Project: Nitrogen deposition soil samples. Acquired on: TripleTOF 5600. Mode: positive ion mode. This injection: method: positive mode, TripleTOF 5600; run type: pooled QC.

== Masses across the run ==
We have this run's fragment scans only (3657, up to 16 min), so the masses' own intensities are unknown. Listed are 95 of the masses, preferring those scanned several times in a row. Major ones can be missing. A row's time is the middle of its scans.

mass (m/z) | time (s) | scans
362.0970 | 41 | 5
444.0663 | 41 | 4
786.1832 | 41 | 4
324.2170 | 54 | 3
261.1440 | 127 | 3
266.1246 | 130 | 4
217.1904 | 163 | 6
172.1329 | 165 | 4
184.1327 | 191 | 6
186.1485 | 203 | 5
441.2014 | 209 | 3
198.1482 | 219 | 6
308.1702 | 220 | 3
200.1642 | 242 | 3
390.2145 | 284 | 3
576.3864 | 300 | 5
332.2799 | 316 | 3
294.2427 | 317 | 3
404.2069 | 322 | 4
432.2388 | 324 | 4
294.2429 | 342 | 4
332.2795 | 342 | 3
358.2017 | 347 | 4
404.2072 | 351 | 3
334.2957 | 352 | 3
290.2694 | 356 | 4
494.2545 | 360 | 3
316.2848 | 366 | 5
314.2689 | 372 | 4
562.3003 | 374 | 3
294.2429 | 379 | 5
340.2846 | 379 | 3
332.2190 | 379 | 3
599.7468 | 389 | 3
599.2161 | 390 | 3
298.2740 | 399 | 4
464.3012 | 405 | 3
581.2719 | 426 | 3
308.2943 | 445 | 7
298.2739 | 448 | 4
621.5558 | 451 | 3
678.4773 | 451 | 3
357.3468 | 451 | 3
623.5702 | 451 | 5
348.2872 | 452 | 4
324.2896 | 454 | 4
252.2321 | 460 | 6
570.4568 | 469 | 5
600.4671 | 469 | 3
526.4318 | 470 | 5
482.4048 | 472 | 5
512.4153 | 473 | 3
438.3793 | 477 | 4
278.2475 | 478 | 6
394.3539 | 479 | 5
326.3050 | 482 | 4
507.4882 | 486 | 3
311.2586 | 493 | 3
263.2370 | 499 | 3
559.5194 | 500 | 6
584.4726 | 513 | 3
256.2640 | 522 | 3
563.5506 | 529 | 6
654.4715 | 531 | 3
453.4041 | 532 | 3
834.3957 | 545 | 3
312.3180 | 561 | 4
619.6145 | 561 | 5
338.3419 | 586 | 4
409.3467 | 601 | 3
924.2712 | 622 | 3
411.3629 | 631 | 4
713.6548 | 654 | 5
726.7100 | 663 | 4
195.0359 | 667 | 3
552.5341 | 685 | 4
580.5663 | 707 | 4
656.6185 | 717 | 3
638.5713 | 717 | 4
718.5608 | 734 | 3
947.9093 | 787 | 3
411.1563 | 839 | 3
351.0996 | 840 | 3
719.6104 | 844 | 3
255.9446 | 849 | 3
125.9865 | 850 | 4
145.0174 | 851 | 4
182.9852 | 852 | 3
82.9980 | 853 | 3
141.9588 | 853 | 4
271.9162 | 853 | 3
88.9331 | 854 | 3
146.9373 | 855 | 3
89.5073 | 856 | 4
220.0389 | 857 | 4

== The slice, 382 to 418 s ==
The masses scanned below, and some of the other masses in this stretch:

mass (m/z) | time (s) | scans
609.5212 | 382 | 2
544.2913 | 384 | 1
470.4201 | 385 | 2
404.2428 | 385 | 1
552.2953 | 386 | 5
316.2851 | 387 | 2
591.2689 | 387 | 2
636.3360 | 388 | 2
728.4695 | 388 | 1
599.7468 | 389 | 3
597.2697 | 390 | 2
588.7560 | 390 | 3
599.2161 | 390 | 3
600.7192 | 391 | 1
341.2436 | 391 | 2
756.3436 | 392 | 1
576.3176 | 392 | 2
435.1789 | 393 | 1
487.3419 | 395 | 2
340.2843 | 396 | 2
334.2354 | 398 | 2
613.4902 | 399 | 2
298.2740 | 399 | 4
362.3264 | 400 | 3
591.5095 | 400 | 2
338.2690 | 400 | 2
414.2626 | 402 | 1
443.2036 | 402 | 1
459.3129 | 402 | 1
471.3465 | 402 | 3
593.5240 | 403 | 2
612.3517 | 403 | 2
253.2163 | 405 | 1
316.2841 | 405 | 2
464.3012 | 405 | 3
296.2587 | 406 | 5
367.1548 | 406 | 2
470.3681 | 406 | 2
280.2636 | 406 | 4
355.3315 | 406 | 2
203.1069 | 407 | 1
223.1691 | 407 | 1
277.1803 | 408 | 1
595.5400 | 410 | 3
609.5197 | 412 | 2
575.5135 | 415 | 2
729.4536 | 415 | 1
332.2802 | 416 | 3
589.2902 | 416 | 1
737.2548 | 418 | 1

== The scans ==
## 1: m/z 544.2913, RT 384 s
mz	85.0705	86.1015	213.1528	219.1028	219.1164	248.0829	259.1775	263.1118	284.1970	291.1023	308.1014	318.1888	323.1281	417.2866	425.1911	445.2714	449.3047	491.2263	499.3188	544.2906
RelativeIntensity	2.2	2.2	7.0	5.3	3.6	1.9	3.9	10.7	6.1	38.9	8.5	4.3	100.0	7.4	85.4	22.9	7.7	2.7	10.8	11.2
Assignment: Likely formula C30H38O8 ([M+NH4]+, ion C30H42NO8+).
Chance of each structure for C30H38O8 [M+NH4]+: COc1cc(C2Oc3c(OC)cc(C=CCOC(=O)CC(C)C)cc3C2COC(=O)CC(C)C)ccc1O (0.44) | none of these (0.56)
Annotated peaks: 219.1028 = C13H15O3+ | 263.1118 = C11H19O7+ | 291.1023 = C19H15O3+ | 323.1281 = C20H19O4+ | 544.2906 = C30H42NO8+ precursor

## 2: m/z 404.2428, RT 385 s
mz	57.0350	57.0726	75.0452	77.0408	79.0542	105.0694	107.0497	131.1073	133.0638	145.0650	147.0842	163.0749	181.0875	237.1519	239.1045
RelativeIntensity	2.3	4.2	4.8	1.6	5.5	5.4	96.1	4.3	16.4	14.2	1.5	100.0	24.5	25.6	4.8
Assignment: The ion is C23H34NO5+.
Annotated peaks: 75.0452 = C3H7O2+ | 79.0542 = C6H7+ | 105.0694 = C8H9+ | 107.0497 = C7H7O+ | 131.1073 = C7H15O2+ | 133.0638 = C9H9O+ | 145.0650 = C10H9O+ | 163.0749 = C10H11O2+ | 181.0875 = C13H11N+• | 237.1519 = C17H19N+•

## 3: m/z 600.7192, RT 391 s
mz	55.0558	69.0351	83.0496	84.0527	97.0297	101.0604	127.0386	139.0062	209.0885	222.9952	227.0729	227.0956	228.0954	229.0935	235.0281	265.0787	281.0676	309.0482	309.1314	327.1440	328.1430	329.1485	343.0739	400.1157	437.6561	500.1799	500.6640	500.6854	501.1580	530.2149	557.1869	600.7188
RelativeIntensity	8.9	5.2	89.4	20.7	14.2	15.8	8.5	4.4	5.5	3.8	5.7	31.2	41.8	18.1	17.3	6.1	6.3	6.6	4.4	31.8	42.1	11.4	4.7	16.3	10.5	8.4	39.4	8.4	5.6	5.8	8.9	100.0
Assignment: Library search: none. No formula scored well. Fragments with one fitting formula: 101.0604 C5H9O2+, 83.0496 C5H7O+.

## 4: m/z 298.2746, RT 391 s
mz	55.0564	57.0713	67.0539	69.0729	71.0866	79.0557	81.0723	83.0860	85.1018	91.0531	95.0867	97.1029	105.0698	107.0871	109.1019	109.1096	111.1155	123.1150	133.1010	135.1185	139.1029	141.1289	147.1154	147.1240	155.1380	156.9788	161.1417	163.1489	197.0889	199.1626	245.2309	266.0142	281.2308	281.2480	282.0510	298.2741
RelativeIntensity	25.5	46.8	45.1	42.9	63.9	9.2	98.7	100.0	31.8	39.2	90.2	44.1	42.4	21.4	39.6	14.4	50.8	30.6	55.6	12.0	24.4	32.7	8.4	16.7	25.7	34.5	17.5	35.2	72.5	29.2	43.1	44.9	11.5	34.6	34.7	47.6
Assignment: The ion is C18H36NO2+. A better scan would help confirm this.

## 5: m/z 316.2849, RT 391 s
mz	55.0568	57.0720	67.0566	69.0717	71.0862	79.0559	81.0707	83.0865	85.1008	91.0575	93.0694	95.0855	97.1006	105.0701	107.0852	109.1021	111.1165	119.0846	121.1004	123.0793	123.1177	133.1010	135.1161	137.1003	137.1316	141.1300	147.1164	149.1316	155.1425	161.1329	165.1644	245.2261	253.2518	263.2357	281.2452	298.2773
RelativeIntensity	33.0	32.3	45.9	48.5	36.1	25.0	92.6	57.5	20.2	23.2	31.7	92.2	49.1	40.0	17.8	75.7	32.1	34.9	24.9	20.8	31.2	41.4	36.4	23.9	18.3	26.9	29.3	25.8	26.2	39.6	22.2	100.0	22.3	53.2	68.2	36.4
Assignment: Likely formula C18H34O3 ([M+NH4]+, ion C18H38NO3+).
Annotated peaks: 71.0862 = C5H11+ | 81.0707 = C6H9+ | 83.0865 = C6H11+ | 85.1008 = C6H13+ | 93.0694 = C7H9+ | 95.0855 = C7H11+ | 97.1006 = C7H13+ | 105.0701 = C8H9+ | 107.0852 = C8H11+ | 109.1021 = C8H13+ | 111.1165 = C8H15+ | 119.0846 = C9H11+ | 121.1004 = C9H13+ | 123.1177 = C9H15+ | 133.1010 = C10H13+ | 135.1161 = C10H15+ | 137.1316 = C10H17+ | 147.1164 = C11H15+ | 149.1316 = C11H17+ | 155.1425 = C10H19O+ | 161.1329 = C12H17+ | 165.1644 = C12H21+ | 245.2261 = C18H29+ | 253.2518 = C17H33O+ loss of CH5NO2 | 263.2357 = C18H31O+ loss of 2 H2O + NH3

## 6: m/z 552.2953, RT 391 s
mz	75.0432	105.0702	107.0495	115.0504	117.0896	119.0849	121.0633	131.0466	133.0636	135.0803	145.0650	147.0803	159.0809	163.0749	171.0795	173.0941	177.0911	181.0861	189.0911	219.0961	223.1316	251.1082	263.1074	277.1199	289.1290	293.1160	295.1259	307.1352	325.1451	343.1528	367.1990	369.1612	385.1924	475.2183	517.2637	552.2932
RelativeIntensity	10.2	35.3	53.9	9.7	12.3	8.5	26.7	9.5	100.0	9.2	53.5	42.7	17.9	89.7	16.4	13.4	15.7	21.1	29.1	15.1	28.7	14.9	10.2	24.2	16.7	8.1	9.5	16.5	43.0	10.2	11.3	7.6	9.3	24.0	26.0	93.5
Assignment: Best ion formula, uncertain: C32H42NO7+. A better scan would help confirm this.
Annotated peaks: 75.0432 = C3H7O2+ | 105.0702 = C8H9+ | 107.0495 = C7H7O+ | 119.0849 = C9H11+ | 135.0803 = C9H11O+ | 145.0650 = C10H9O+ | 147.0803 = C10H11O+ | 159.0809 = C11H11O+ | 163.0749 = C10H11O2+ | 171.0795 = C12H11O+ | 177.0911 = C11H13O2+ | 181.0861 = C10H13O3+ | 189.0911 = C12H13O2+ | 223.1316 = C13H19O3+ | 251.1082 = C17H15O2+ | 263.1074 = C18H15O2+ | 289.1290 = C13H21O7+ | 293.1160 = C19H17O3+ | 307.1352 = C20H19O3+ | 325.1451 = C20H21O4+ | 343.1528 = C20H23O5+ | 367.1990 = C19H29NO6+• | 552.2932 = C32H42NO7+ precursor

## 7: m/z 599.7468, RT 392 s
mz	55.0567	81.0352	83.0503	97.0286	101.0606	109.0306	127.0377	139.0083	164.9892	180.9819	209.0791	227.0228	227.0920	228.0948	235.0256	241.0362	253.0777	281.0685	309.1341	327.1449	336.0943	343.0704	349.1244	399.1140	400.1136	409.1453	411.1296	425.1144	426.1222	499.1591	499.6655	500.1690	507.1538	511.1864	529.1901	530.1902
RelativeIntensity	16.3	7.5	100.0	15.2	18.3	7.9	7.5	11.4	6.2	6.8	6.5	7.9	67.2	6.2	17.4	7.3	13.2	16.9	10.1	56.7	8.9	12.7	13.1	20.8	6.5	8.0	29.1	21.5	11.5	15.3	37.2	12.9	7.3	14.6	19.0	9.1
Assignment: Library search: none. No formula scored well. Fragments with one fitting formula: 101.0606 C5H9O2+, 83.0503 C5H7O+.

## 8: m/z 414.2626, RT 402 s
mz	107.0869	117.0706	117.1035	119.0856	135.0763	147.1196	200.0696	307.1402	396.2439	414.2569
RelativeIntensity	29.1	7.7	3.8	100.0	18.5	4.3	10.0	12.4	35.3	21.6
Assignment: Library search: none. No formula scored well. Fragments with one fitting formula: 119.0856 C9H11+, 117.0706 C9H9+.

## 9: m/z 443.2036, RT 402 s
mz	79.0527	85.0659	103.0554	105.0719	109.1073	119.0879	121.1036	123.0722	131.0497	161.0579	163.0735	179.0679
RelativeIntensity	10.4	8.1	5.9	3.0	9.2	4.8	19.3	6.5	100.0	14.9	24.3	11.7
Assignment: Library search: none. No formula scored well. Fragments with one fitting formula: 103.0554 C8H7+, 85.0659 C5H9O+.

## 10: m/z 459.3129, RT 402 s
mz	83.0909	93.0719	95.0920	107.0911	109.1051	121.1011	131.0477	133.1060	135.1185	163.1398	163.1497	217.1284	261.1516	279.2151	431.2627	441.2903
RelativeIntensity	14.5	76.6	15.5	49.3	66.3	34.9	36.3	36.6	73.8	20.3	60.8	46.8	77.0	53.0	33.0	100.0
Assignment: Best ion formula, uncertain: C28H43O5+. A better scan would help confirm this.

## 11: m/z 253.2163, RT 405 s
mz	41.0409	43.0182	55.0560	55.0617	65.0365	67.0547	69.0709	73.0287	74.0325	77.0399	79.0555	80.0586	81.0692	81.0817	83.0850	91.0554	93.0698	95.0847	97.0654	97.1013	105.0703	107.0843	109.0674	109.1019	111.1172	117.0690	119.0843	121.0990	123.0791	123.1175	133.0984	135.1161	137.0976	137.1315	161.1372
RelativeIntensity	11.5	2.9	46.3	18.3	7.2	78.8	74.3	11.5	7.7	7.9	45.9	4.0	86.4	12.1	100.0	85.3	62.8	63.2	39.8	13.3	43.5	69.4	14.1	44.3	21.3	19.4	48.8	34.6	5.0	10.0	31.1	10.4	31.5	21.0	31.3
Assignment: The ion is C16H29O2+. Class: Fatty Acyls.
Annotated peaks: 67.0547 = C5H7+ | 69.0709 = C5H9+ | 73.0287 = C3H5O2+ | 81.0692 = C6H9+ | 83.0850 = C6H11+ | 91.0554 = C7H7+ | 93.0698 = C7H9+ | 95.0847 = C7H11+ | 97.0654 = C6H9O+ | 97.1013 = C7H13+ | 105.0703 = C8H9+ | 109.1019 = C8H13+ | 111.1172 = C8H15+ | 117.0690 = C9H9+ | 123.1175 = C9H15+ | 135.1161 = C10H15+ | 137.1315 = C10H17+

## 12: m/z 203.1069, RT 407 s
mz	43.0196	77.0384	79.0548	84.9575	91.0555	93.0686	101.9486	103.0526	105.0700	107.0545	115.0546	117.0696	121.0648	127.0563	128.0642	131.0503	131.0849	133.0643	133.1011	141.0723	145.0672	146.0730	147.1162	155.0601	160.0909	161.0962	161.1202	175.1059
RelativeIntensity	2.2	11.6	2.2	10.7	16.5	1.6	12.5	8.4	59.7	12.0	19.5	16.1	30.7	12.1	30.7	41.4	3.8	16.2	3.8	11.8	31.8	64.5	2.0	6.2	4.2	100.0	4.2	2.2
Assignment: The ion is C13H15O2+.
Annotated peaks: 77.0384 = C6H5+ | 105.0700 = C8H9+ loss of C5H6O2 | 115.0546 = C9H7+ loss of C4H8O2 | 117.0696 = C9H9+ loss of C4H6O2 | 121.0648 = C8H9O+ loss of C5H6O | 131.0503 = C9H7O+ loss of C4H8O | 133.0643 = C9H9O+ loss of C4H6O | 146.0730 = C10H10O+• | 161.0962 = C11H13O+ loss of C2H2O

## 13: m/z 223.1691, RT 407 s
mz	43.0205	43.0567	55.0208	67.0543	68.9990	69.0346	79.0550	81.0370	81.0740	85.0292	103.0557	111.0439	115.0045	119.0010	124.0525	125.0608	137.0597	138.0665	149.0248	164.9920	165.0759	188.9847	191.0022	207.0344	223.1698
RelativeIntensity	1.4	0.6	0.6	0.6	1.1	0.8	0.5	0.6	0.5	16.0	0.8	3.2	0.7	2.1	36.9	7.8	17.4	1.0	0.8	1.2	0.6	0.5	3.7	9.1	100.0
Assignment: Likely formula C14H22O2 ([M+H]+, ion C14H23O2+).
Annotated peaks: 85.0292 = C4H5O2+ | 111.0439 = C6H7O2+ | 124.0525 = C7H8O2+• | 125.0608 = C7H9O2+ loss of C7H14 | 137.0597 = C8H9O2+ loss of C6H14 | 223.1698 = C14H23O2+ precursor

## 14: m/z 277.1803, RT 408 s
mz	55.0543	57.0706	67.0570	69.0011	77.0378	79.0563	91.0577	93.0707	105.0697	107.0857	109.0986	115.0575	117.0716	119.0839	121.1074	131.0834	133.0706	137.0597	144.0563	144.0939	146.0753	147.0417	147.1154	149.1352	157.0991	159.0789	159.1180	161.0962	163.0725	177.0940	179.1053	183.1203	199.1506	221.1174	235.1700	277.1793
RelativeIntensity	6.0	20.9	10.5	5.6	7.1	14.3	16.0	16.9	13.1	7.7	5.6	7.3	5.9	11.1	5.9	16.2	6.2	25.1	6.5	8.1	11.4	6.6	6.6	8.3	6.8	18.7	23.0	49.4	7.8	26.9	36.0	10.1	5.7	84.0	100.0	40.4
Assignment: Likely formula C17H24O3 ([M+H]+, ion C17H25O3+).
Annotated peaks: 55.0543 = C4H7+ | 57.0706 = C4H9+ | 77.0378 = C6H5+ | 93.0707 = C7H9+ | 105.0697 = C8H9+ | 107.0857 = C8H11+ | 137.0597 = C8H9O2+ | 159.1180 = C12H15+ | 161.0962 = C11H13O+ | 221.1174 = C13H17O3+ loss of C4H8 | 235.1700 = C15H23O2+ loss of C2H2O | 277.1793 = C17H25O3+ precursor

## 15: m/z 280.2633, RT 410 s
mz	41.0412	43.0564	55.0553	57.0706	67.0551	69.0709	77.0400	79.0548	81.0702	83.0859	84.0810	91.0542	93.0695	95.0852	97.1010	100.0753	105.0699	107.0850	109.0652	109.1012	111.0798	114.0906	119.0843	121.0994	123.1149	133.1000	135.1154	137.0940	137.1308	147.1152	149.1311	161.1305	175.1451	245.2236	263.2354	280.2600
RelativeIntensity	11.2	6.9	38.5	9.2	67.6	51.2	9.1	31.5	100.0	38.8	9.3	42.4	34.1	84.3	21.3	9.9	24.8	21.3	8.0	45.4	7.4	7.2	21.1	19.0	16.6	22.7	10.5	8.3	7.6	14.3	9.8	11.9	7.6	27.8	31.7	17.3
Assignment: The ion is C18H34NO+. Class: Fatty Acyls.
Annotated peaks: 55.0553 = C4H7+ | 57.0706 = C4H9+ | 67.0551 = C5H7+ | 69.0709 = C5H9+ | 79.0548 = C6H7+ | 81.0702 = C6H9+ | 83.0859 = C6H11+ | 84.0810 = C5H10N+ | 91.0542 = C7H7+ | 93.0695 = C7H9+ | 95.0852 = C7H11+ | 97.1010 = C7H13+ | 100.0753 = C5H10NO+ | 105.0699 = C8H9+ | 107.0850 = C8H11+ | 109.0652 = C7H9O+ | 109.1012 = C8H13+ | 111.0798 = C7H11O+ | 114.0906 = C6H12NO+ | 263.2354 = C18H31O+ loss of NH3

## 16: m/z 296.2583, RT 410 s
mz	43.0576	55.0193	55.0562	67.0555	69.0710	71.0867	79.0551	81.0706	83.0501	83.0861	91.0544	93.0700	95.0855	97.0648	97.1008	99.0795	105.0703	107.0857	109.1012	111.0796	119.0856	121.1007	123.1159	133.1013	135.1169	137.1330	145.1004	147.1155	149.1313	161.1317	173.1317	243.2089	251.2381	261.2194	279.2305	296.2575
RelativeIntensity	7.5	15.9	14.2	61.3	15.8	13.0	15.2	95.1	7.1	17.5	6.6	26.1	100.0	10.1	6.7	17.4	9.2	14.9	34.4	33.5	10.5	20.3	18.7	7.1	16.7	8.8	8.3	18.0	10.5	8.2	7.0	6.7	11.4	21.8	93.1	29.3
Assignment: The ion is C18H34NO2+.
Annotated peaks: 69.0710 = C5H9+ | 71.0867 = C5H11+ | 79.0551 = C6H7+ | 81.0706 = C6H9+ | 83.0501 = C5H7O+ | 83.0861 = C6H11+ | 91.0544 = C7H7+ | 93.0700 = C7H9+ | 95.0855 = C7H11+ | 97.0648 = C6H9O+ | 97.1008 = C7H13+ | 99.0795 = C6H11O+ | 105.0703 = C8H9+ | 107.0857 = C8H11+ | 109.1012 = C8H13+ | 111.0796 = C7H11O+ | 119.0856 = C9H11+ | 121.1007 = C9H13+ | 123.1159 = C9H15+ | 133.1013 = C10H13+ | 135.1169 = C10H15+ | 137.1330 = C10H17+ | 145.1004 = C11H13+ | 161.1317 = C12H17+ | 251.2381 = C17H31O+ loss of CH3NO | 279.2305 = C18H31O2+ loss of NH3 | 296.2575 = C18H34NO2+ precursor

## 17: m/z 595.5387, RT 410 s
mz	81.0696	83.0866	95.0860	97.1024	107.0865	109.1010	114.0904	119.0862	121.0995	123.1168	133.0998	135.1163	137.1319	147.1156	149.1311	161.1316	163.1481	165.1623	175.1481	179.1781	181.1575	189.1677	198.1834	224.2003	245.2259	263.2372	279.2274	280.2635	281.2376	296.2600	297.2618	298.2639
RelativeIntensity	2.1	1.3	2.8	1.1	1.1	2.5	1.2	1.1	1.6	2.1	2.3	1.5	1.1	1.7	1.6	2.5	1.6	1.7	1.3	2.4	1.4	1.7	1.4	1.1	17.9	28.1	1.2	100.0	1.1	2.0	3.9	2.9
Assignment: Best ion formula, uncertain: C36H71N2O4+.
Annotated peaks: 245.2259 = C18H29+ | 263.2372 = C18H31O+ | 280.2635 = C18H34NO+

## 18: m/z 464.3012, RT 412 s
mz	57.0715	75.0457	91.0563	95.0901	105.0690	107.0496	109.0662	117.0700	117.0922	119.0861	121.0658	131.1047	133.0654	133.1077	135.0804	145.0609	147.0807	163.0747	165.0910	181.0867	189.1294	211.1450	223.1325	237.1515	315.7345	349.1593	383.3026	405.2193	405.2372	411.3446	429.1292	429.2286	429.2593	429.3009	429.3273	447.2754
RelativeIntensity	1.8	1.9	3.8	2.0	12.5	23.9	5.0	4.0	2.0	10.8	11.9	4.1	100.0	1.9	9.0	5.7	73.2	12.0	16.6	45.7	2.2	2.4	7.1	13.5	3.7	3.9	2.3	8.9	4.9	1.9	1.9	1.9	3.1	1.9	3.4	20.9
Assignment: The ion is C26H42NO6+.
Annotated peaks: 105.0690 = C8H9+ | 107.0496 = C7H7O+ | 117.0700 = C9H9+ | 119.0861 = C9H11+ | 121.0658 = C8H9O+ | 133.0654 = C9H9O+ | 135.0804 = C9H11O+ | 147.0807 = C10H11O+ | 163.0747 = C10H11O2+ | 165.0910 = C10H13O2+ | 181.0867 = C10H13O3+ | 223.1325 = C13H19O3+ | 237.1515 = C17H19N+• | 447.2754 = C26H39O6+ loss of NH3

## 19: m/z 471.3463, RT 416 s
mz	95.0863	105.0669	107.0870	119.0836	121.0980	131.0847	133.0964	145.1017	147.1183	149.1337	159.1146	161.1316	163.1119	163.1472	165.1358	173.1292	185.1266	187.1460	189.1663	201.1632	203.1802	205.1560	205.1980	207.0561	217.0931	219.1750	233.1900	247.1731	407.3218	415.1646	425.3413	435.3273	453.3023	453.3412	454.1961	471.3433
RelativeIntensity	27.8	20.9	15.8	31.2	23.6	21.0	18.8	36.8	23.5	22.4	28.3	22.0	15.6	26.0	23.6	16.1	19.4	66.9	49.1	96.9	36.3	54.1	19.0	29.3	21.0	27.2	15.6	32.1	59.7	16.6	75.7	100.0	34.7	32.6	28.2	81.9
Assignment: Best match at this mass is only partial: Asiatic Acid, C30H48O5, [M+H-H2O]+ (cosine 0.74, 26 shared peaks). No formula scored well. Losses from the precursor: 2 H2O to 435.3273, CH2O2 to 425.3413. Fragments with one fitting formula: 149.1337 C11H17+, 145.1017 C11H13+, 133.0964 C5H13N2O2+, 95.0863 C7H11+.

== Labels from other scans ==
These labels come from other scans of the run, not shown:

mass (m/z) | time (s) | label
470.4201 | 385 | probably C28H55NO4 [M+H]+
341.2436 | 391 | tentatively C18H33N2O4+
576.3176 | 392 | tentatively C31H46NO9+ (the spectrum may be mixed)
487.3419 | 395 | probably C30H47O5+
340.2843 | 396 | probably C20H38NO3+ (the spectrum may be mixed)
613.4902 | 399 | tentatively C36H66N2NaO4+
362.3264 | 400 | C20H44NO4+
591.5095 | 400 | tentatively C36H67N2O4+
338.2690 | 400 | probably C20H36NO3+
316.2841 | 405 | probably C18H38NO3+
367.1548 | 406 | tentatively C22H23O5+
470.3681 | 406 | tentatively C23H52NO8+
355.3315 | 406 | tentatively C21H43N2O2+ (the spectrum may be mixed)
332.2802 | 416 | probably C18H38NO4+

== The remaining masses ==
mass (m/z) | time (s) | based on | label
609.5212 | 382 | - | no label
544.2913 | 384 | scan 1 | probably C30H38O8 [M+NH4]+
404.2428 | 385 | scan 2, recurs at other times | C23H34NO5+ (perhaps background, or a peak's tail)
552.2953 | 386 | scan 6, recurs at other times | tentatively C32H42NO7+ (perhaps background, or a peak's tail)
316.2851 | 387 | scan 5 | probably C18H34O3 [M+NH4]+
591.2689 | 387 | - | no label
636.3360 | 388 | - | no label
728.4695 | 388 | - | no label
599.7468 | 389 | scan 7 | no label
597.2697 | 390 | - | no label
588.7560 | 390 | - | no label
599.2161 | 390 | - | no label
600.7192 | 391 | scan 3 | no label
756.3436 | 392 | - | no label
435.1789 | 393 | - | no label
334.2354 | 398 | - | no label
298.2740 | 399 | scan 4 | probably C18H36NO2+
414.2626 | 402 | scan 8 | no label
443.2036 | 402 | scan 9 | no label
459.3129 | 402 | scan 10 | tentatively C28H43O5+
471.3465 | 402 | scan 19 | no label
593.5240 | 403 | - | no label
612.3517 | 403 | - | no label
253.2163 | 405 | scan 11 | C16H29O2+
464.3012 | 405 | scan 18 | C26H42NO6+
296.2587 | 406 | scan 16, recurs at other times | C18H34NO2+ (perhaps background, or a peak's tail)
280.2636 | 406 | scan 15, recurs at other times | C18H34NO+ (perhaps background, or a peak's tail)
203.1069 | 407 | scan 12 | C13H15O2+
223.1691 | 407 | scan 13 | probably C14H22O2 [M+H]+
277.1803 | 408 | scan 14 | probably C17H24O3 [M+H]+
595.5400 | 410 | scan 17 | tentatively C36H71N2O4+
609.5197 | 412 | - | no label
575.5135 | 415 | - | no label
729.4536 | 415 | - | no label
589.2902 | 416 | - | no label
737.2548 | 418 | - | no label